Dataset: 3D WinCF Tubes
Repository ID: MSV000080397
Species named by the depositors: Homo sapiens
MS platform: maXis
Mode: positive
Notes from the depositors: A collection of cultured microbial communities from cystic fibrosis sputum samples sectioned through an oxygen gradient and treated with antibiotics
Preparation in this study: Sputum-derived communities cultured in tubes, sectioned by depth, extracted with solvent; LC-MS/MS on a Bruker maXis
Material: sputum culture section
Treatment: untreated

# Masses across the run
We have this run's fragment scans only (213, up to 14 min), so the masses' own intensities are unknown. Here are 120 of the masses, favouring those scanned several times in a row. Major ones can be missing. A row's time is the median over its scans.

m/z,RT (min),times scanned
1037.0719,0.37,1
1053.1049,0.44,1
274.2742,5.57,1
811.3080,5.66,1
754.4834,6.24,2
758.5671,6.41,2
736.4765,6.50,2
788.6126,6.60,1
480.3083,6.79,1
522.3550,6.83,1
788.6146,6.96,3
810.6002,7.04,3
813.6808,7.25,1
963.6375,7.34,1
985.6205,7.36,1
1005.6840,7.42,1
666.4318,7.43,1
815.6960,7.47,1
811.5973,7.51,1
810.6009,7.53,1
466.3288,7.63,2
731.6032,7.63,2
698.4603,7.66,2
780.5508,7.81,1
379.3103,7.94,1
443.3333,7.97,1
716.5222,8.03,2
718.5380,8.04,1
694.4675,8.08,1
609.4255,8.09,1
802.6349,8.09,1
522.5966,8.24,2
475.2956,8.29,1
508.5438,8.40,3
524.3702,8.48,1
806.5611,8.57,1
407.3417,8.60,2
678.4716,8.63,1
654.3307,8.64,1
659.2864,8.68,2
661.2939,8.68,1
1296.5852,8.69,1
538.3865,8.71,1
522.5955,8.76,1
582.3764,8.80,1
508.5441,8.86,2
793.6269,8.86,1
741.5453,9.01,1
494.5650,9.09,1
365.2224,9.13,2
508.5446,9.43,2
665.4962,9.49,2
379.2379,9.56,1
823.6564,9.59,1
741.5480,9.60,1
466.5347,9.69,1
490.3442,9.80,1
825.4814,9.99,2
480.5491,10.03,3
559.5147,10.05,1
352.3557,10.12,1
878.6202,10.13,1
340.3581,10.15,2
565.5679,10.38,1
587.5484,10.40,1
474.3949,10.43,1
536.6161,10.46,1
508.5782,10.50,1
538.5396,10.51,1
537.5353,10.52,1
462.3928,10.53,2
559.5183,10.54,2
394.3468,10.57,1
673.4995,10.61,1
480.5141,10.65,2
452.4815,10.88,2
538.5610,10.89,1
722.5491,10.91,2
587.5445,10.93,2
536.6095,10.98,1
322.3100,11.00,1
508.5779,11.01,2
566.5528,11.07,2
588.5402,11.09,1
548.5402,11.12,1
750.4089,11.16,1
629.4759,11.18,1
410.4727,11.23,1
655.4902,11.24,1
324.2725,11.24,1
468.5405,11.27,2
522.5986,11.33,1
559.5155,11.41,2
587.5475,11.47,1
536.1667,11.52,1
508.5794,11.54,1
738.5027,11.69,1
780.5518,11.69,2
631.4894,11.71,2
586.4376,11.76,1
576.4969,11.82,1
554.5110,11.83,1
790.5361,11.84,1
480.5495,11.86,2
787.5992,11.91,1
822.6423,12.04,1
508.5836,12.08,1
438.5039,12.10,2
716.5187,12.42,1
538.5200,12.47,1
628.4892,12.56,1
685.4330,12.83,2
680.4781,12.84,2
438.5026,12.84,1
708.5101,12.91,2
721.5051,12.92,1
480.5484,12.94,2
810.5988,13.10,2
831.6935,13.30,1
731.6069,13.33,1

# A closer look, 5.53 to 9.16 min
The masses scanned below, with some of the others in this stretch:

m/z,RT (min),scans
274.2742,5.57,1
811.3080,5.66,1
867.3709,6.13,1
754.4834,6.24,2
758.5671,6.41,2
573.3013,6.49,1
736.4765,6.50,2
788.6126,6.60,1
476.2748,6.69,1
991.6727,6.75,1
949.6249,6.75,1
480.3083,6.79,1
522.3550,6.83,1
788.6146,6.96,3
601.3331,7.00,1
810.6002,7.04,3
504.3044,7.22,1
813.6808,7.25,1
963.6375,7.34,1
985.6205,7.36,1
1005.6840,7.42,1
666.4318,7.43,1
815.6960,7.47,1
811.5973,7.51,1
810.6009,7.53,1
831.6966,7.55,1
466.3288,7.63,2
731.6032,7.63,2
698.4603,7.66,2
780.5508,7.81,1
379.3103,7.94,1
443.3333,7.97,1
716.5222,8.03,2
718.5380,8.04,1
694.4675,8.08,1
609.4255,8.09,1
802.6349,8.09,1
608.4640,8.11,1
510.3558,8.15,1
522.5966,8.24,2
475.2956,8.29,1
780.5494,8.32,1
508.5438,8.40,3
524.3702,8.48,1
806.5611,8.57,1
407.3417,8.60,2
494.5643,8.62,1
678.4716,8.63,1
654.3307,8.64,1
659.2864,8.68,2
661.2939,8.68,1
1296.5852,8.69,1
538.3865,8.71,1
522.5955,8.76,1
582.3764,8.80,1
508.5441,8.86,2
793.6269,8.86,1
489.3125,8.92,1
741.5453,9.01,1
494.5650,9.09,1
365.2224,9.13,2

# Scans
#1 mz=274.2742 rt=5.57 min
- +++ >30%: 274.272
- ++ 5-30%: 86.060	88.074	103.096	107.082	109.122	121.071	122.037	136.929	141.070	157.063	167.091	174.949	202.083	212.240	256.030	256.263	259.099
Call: Ion formula probably C16H36NO2+.

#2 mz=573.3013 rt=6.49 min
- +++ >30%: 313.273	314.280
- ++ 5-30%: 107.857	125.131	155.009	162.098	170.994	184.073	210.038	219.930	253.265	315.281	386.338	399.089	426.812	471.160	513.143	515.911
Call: Tentatively the lipid LPI 16:0 (C25H49O12P, [M+H]+).

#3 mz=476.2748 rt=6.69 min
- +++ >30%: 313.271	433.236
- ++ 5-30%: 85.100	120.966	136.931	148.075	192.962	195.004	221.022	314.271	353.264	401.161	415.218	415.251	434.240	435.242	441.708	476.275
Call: Ion formula C21H44NNaO7P+; adduct and structure open.

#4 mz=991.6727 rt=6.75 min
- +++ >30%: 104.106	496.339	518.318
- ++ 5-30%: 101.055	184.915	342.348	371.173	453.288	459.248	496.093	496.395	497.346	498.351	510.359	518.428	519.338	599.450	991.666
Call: Ion formula C48H101N2O14P2+; adduct and structure open. This scan alone may not settle the call. Confidence 0.95.
Annotated peaks: m/z 104.106 C5H14NO+ | m/z 991.666 precursor

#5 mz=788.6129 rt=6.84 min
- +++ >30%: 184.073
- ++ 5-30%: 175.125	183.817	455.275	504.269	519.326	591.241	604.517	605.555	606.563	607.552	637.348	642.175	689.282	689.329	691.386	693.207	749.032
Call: [M+H]+ of PC 36:1, C44H86NO8P (rule-based lipid annotation).
Annotated peaks: m/z 455.275 C21H44O8P+ | m/z 606.563 C42H72NO+

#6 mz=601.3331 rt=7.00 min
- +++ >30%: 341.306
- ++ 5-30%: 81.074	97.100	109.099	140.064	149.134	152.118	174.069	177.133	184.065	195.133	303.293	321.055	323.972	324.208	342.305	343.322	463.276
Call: Tentatively the lipid LPI 18:0 (C27H53O12P, [M+H]+). This scan alone may not settle the call. Confidence 0.57.
Annotated peaks: m/z 97.100 C7H13+ | m/z 341.306 C21H41O3+ | m/z 343.322 C21H43O3+

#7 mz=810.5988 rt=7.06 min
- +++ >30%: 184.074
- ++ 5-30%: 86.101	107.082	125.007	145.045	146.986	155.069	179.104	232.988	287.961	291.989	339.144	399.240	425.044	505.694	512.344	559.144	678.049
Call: This mass peaks at the same time as that of scan 5, and together they fit one molecule, C44H86NO8P, as [M+H]+ there and [M+Na]+ here. From this scan alone: Likely the lipid PC 38:4 (C46H84NO8P, [M+H]+). Confidence 0.74.
Annotated peaks: m/z 155.069 C8H11O3+

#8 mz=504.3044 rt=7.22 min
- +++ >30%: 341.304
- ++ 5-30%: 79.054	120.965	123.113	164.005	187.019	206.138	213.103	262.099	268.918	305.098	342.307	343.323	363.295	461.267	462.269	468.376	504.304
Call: Tentatively the lipid LPE 18:0 (C23H48NO7P, [M+Na]+). Confidence 0.57.
Annotated peaks: m/z 79.054 C6H7+ | m/z 206.138 C9H20NO4+ | m/z 341.304 C21H41O3+ | m/z 343.323 C21H43O3+ | m/z 504.304 precursor

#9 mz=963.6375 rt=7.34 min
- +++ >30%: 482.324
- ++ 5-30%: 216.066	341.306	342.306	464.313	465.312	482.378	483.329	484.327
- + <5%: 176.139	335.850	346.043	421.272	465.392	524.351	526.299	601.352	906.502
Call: Ion formula probably C46H97N2O14P2+. This scan alone may not settle the call. Confidence 0.71.
Annotated peaks: m/z 216.066 C12H10NO3+

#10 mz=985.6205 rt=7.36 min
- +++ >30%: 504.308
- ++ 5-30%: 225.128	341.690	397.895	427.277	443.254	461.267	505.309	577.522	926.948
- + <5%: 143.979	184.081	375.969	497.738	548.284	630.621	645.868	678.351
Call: Ion formula probably C46H96N2NaO14P2+. This scan alone may not settle the call. Confidence 0.69.

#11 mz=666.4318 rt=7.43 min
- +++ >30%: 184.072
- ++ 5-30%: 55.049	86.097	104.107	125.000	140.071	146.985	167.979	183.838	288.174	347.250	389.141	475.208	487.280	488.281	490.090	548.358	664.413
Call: Ion formula probably C33H65NO10P+. Confidence 0.74. Class: Glycerophospholipids. This scan alone may not settle the call.
Annotated peaks: m/z 86.097 C5H12N+ | m/z 104.107 C5H14NO+ | m/z 125.000 C2H6O4P+ | m/z 140.071 C7H10NO2+ | m/z 288.174 C21H22N+

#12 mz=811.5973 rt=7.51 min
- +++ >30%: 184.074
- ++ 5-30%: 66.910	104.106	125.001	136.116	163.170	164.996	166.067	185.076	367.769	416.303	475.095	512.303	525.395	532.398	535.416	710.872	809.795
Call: Tentatively the lipid PC 38:4 (C46H84NO8P, [M+H]+). The selected precursor is its M+1 isotope peak. Confidence 0.60.

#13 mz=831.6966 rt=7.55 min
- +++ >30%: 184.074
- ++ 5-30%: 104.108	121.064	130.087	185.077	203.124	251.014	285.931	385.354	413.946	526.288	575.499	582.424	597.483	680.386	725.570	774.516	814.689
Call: Ion formula probably C47H96N2O7P+.
Annotated peaks: m/z 104.108 C5H14NO+ | m/z 121.064 C8H9O+ | m/z 130.087 C6H12NO2+

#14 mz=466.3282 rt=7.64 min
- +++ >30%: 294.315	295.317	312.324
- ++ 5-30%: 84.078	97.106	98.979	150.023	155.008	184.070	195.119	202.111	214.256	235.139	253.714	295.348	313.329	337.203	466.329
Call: Tentatively the lipid LPE O-18:1 (C23H48NO6P, [M+H]+).

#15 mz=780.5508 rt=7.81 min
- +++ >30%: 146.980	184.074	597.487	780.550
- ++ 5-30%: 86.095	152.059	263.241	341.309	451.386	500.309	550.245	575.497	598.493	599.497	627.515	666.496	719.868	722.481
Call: Likely the lipid PC 36:4;O (C44H80NO9P, [M+H-H2O]+). Confidence 0.77.
Annotated peaks: m/z 451.386 C25H56O4P+ | m/z 500.309 C26H47NO6P+ | m/z 780.550 precursor

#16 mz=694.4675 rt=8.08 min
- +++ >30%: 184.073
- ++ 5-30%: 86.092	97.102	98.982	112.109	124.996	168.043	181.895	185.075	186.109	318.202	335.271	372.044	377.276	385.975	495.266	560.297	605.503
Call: Ion formula probably C35H69NO10P+. Confidence 0.54.
Annotated peaks: m/z 97.102 C7H13+ | m/z 168.043 C11H6NO+ | m/z 495.266 C23H44O9P+

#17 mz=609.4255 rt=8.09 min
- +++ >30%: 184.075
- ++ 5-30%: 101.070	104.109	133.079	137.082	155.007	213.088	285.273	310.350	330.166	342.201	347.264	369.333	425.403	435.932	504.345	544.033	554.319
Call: Tentatively the lipid PC 22:1 (C30H58NO8P, [M+NH4]+). This scan alone may not settle the call. Confidence 0.69.
Annotated peaks: m/z 101.070 C4H9N2O+ | m/z 155.007 C5H3N2O4+ | m/z 213.088 C7H18O5P+ | m/z 342.201 C14H33NO6P+ | m/z 369.333 C23H45O3+ | m/z 504.345 C26H51NO6P+

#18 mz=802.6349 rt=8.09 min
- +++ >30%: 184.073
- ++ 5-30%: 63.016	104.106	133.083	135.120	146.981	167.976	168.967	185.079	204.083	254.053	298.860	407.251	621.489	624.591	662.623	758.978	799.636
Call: Ion formula probably C45H89NO8P+. Confidence 0.57.
Annotated peaks: m/z 104.106 C5H14NO+ | m/z 624.591 C39H78NO4+ | m/z 662.623 C39H85NO4P+

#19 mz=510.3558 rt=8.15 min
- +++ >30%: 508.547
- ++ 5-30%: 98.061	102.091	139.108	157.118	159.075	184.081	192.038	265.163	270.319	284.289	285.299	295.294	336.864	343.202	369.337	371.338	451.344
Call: Ion formula probably C25H53NO7P+.

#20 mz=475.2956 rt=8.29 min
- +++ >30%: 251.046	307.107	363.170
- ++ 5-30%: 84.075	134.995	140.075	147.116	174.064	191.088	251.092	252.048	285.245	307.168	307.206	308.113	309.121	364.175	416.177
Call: Ion formula probably C28H44O4P+. This scan alone may not settle the call. Confidence 0.82.
Annotated peaks: m/z 147.116 C11H15+ | m/z 307.107 C16H20O4P+ | m/z 307.206 C22H27O+ | m/z 363.170 C20H28O4P+
Chance of each structure for C28H43O4P [M+H]+: CC(C)(C)CC(C)(C)c1ccc(OP(=O)(O)Oc2ccc(C(C)(C)CC(C)(C)C)cc2)cc1 0.19 | bis(4-tert-butylphenyl) 2-ethylhexyl phosphate, CCCCC(CC)COP(=O)(Oc1ccc(C(C)(C)C)cc1)Oc1ccc(C(C)(C)C)cc1 0.14 | bis(2,4-ditert-butylphenyl) hydrogen phosphate, CC(C)(C)c1ccc(OP(=O)(O)Oc2ccc(C(C)(C)C)cc2C(C)(C)C)c(C(C)(C)C)c1 0.03 | not listed 0.64

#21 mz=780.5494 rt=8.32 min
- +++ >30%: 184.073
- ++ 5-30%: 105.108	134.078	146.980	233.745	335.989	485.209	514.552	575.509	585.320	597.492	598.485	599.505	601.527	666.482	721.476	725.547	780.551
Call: Likely formula C44H78NO8P ([M+H]+, ion C44H79NO8P+). Confidence 0.81.
Annotated peaks: m/z 666.482 C38H69NO6P+ | m/z 721.476 C41H70O8P+ (C3H9N lost) | m/z 725.547 C42H78O7P+ (C2HNO lost) | m/z 780.551 precursor

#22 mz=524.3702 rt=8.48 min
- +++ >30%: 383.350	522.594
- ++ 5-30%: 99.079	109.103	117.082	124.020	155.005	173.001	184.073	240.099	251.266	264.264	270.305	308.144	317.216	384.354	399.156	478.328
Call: Ion formula probably C26H55NO7P+.

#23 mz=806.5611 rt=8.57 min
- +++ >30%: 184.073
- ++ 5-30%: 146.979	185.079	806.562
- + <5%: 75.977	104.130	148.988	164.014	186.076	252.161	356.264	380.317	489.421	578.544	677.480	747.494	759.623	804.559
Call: Tentatively the lipid PC 38:6 (C46H80NO8P, [M+H]+). This scan alone may not settle the call. Confidence 0.65.
Annotated peaks: m/z 747.494 C43H72O8P+ (C3H9N lost)

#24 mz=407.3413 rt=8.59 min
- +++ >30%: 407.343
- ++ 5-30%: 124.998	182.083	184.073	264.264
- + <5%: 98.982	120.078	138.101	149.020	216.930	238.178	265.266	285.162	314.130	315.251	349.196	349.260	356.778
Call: Unknown.

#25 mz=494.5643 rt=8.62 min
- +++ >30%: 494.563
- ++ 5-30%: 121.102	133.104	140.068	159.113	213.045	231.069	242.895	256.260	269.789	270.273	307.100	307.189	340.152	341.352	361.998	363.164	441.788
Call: Ion formula probably C34H72N+. This scan alone may not settle the call.

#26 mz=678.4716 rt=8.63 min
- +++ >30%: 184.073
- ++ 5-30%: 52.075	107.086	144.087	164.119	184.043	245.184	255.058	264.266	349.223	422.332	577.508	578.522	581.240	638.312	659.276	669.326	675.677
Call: Tentatively the lipid PC 27:1;O (C35H68NO9P, [M+H]+). This scan alone may not settle the call. Confidence 0.69.
Annotated peaks: m/z 107.086 C8H11+ | m/z 264.266 C18H34N+

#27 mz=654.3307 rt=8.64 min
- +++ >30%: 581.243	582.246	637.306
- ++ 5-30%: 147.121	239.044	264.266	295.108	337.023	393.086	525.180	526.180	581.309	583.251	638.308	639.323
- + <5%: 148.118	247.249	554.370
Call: Ion formula probably C33H54NO8P2+. This spectrum alone may not be enough to confirm it. Confidence 0.66.
Annotated peaks: m/z 264.266 C18H34N+ | m/z 393.086 C15H23O8P2+ | m/z 525.180 C25H35O8P2+ | m/z 581.243 C29H43O8P2+ (C4H11N lost) | m/z 637.306 C33H51O8P2+ (NH3 lost)
Chance of each structure for C33H50O8P2 [M+NH4]+: CC(C)(C)c1ccc(OP2(=O)OCC3(CO2)COP(=O)(Oc2ccc(C(C)(C)C)cc2C(C)(C)C)OC3)c(C(C)(C)C)c1 0.34 | not listed 0.66

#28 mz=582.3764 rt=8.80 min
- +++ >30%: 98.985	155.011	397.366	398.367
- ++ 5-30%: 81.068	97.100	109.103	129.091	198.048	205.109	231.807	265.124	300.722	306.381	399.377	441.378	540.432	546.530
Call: Tentatively the lipid LPS 22:0 (C28H56NO9P, [M+H]+). Confidence 0.55.
Annotated peaks: m/z 97.100 C7H13+ | m/z 98.985 H4O4P+ | m/z 129.091 C7H13O2+ | m/z 155.011 C3H8O5P+ | m/z 397.366 C25H49O3+

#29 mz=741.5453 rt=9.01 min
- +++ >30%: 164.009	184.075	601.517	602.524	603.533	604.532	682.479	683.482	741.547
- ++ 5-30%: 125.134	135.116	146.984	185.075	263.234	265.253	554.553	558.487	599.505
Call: Tentatively the lipid SM 34:1;O3 (C39H79N2O7P, [M+Na]+). This scan alone may not settle the call. Confidence 0.68.
Annotated peaks: m/z 135.116 C10H15+ | m/z 146.984 C4H4O4P+ | m/z 265.253 C18H33O+ | m/z 602.524 C35H73NO4P+ | m/z 604.532 C38H70NO4+ | m/z 682.479 C36H70NNaO7P+ (C3H9N lost) | m/z 741.547 precursor

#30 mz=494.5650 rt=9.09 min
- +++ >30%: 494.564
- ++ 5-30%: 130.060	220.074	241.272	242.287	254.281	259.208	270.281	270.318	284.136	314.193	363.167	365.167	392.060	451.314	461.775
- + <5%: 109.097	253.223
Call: Ion formula probably C34H72N+. This scan alone may not settle the call.

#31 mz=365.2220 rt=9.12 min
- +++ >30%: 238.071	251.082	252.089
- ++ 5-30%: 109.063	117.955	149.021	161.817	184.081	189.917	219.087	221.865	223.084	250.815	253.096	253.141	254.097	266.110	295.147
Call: Likely formula C23H28N2O2 ([M+H]+, ion C23H29N2O2+). Confidence 0.74.
Annotated peaks: m/z 109.063 C7H9O+ | m/z 223.084 C14H11N2O+ | m/z 251.082 C15H11N2O2+ | m/z 253.096 C15H13N2O2+
Chance of each structure for C23H28N2O2 [M+H]+: 1-(methylamino)-4-(octylamino)anthracene-9,10-dione, CCCCCCCCNc1ccc(NC)c2c1C(=O)c1ccccc1C2=O 0.15 | 1-(2-ethylhexylamino)-4-(methylamino)anthracene-9,10-dione, CCCCC(CC)CNc1ccc(NC)c2c1C(=O)c1ccccc1C2=O 0.10 | 1-(butylamino)-4-(3-methylbutylamino)anthracene-9,10-dione, CCCCNc1ccc(NCCC(C)C)c2c1C(=O)c1ccccc1C2=O 0.09 | CCCCCNc1ccc(NCCCC)c2c1C(=O)c1ccccc1C2=O (in silico) 0.03 | not listed 0.63

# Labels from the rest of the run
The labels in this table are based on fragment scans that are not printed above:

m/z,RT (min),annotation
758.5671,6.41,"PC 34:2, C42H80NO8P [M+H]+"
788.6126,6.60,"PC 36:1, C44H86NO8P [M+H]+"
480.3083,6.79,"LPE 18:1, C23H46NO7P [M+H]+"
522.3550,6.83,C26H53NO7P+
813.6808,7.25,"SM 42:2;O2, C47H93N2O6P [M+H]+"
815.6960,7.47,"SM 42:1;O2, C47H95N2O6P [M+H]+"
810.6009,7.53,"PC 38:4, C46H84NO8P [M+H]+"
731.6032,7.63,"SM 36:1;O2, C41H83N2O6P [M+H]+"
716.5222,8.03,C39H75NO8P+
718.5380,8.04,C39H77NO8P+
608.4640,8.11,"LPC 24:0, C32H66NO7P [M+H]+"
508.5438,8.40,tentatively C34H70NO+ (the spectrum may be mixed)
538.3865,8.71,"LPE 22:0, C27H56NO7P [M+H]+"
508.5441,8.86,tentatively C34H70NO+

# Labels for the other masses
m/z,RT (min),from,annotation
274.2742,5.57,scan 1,tentatively C16H36NO2+
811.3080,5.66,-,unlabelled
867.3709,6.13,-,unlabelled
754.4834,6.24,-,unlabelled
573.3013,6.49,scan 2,"tentatively LPI 16:0, C25H49O12P [M+H]+"
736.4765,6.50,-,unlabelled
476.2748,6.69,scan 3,probably C21H44NNaO7P+
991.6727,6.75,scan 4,probably C48H101N2O14P2+
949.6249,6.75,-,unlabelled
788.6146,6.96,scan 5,"PC 36:1, C44H86NO8P [M+H]+"
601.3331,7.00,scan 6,"tentatively LPI 18:0, C27H53O12P [M+H]+"
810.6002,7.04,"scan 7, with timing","likely PC 38:4, C46H84NO8P [M+H]+, though it may just be [M+Na]+ of the molecule that gives 788.6146 (PC 36:1)"
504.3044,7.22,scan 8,"tentatively LPE 18:0, C23H48NO7P [M+Na]+"
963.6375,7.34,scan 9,tentatively C46H97N2O14P2+
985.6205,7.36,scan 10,tentatively C46H96N2NaO14P2+
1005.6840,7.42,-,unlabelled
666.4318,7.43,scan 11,tentatively C33H65NO10P+
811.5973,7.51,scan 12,perhaps an isotope peak of C46H85NO8P+
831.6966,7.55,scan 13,tentatively C47H96N2O7P+
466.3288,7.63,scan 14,"tentatively LPE O-18:1, C23H48NO6P [M+H]+"
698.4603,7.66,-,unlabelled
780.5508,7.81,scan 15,"likely PC 36:4;O, C44H80NO9P [M+H-H2O]+"
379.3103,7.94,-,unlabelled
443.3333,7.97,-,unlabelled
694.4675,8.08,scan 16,tentatively C35H69NO10P+
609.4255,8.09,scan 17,"tentatively PC 22:1, C30H58NO8P [M+NH4]+"
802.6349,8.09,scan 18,tentatively C45H89NO8P+
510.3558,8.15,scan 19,tentatively C25H53NO7P+
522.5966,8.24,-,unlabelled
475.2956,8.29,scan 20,tentatively C28H44O4P+
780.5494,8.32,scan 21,probably C44H78NO8P [M+H]+
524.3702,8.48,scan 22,tentatively C26H55NO7P+
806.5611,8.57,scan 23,"tentatively PC 38:6, C46H80NO8P [M+H]+"
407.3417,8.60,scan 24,unlabelled
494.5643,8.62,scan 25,tentatively C34H72N+
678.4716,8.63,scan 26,"tentatively PC 27:1;O, C35H68NO9P [M+H]+"
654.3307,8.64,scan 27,tentatively C33H54NO8P2+
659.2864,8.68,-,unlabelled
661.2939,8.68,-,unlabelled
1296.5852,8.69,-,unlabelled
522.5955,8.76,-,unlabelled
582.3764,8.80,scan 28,"tentatively LPS 22:0, C28H56NO9P [M+H]+"
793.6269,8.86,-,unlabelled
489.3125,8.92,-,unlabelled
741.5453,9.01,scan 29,"tentatively SM 34:1;O3, C39H79N2O7P [M+Na]+"
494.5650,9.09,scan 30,tentatively C34H72N+
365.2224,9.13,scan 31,probably C23H28N2O2 [M+H]+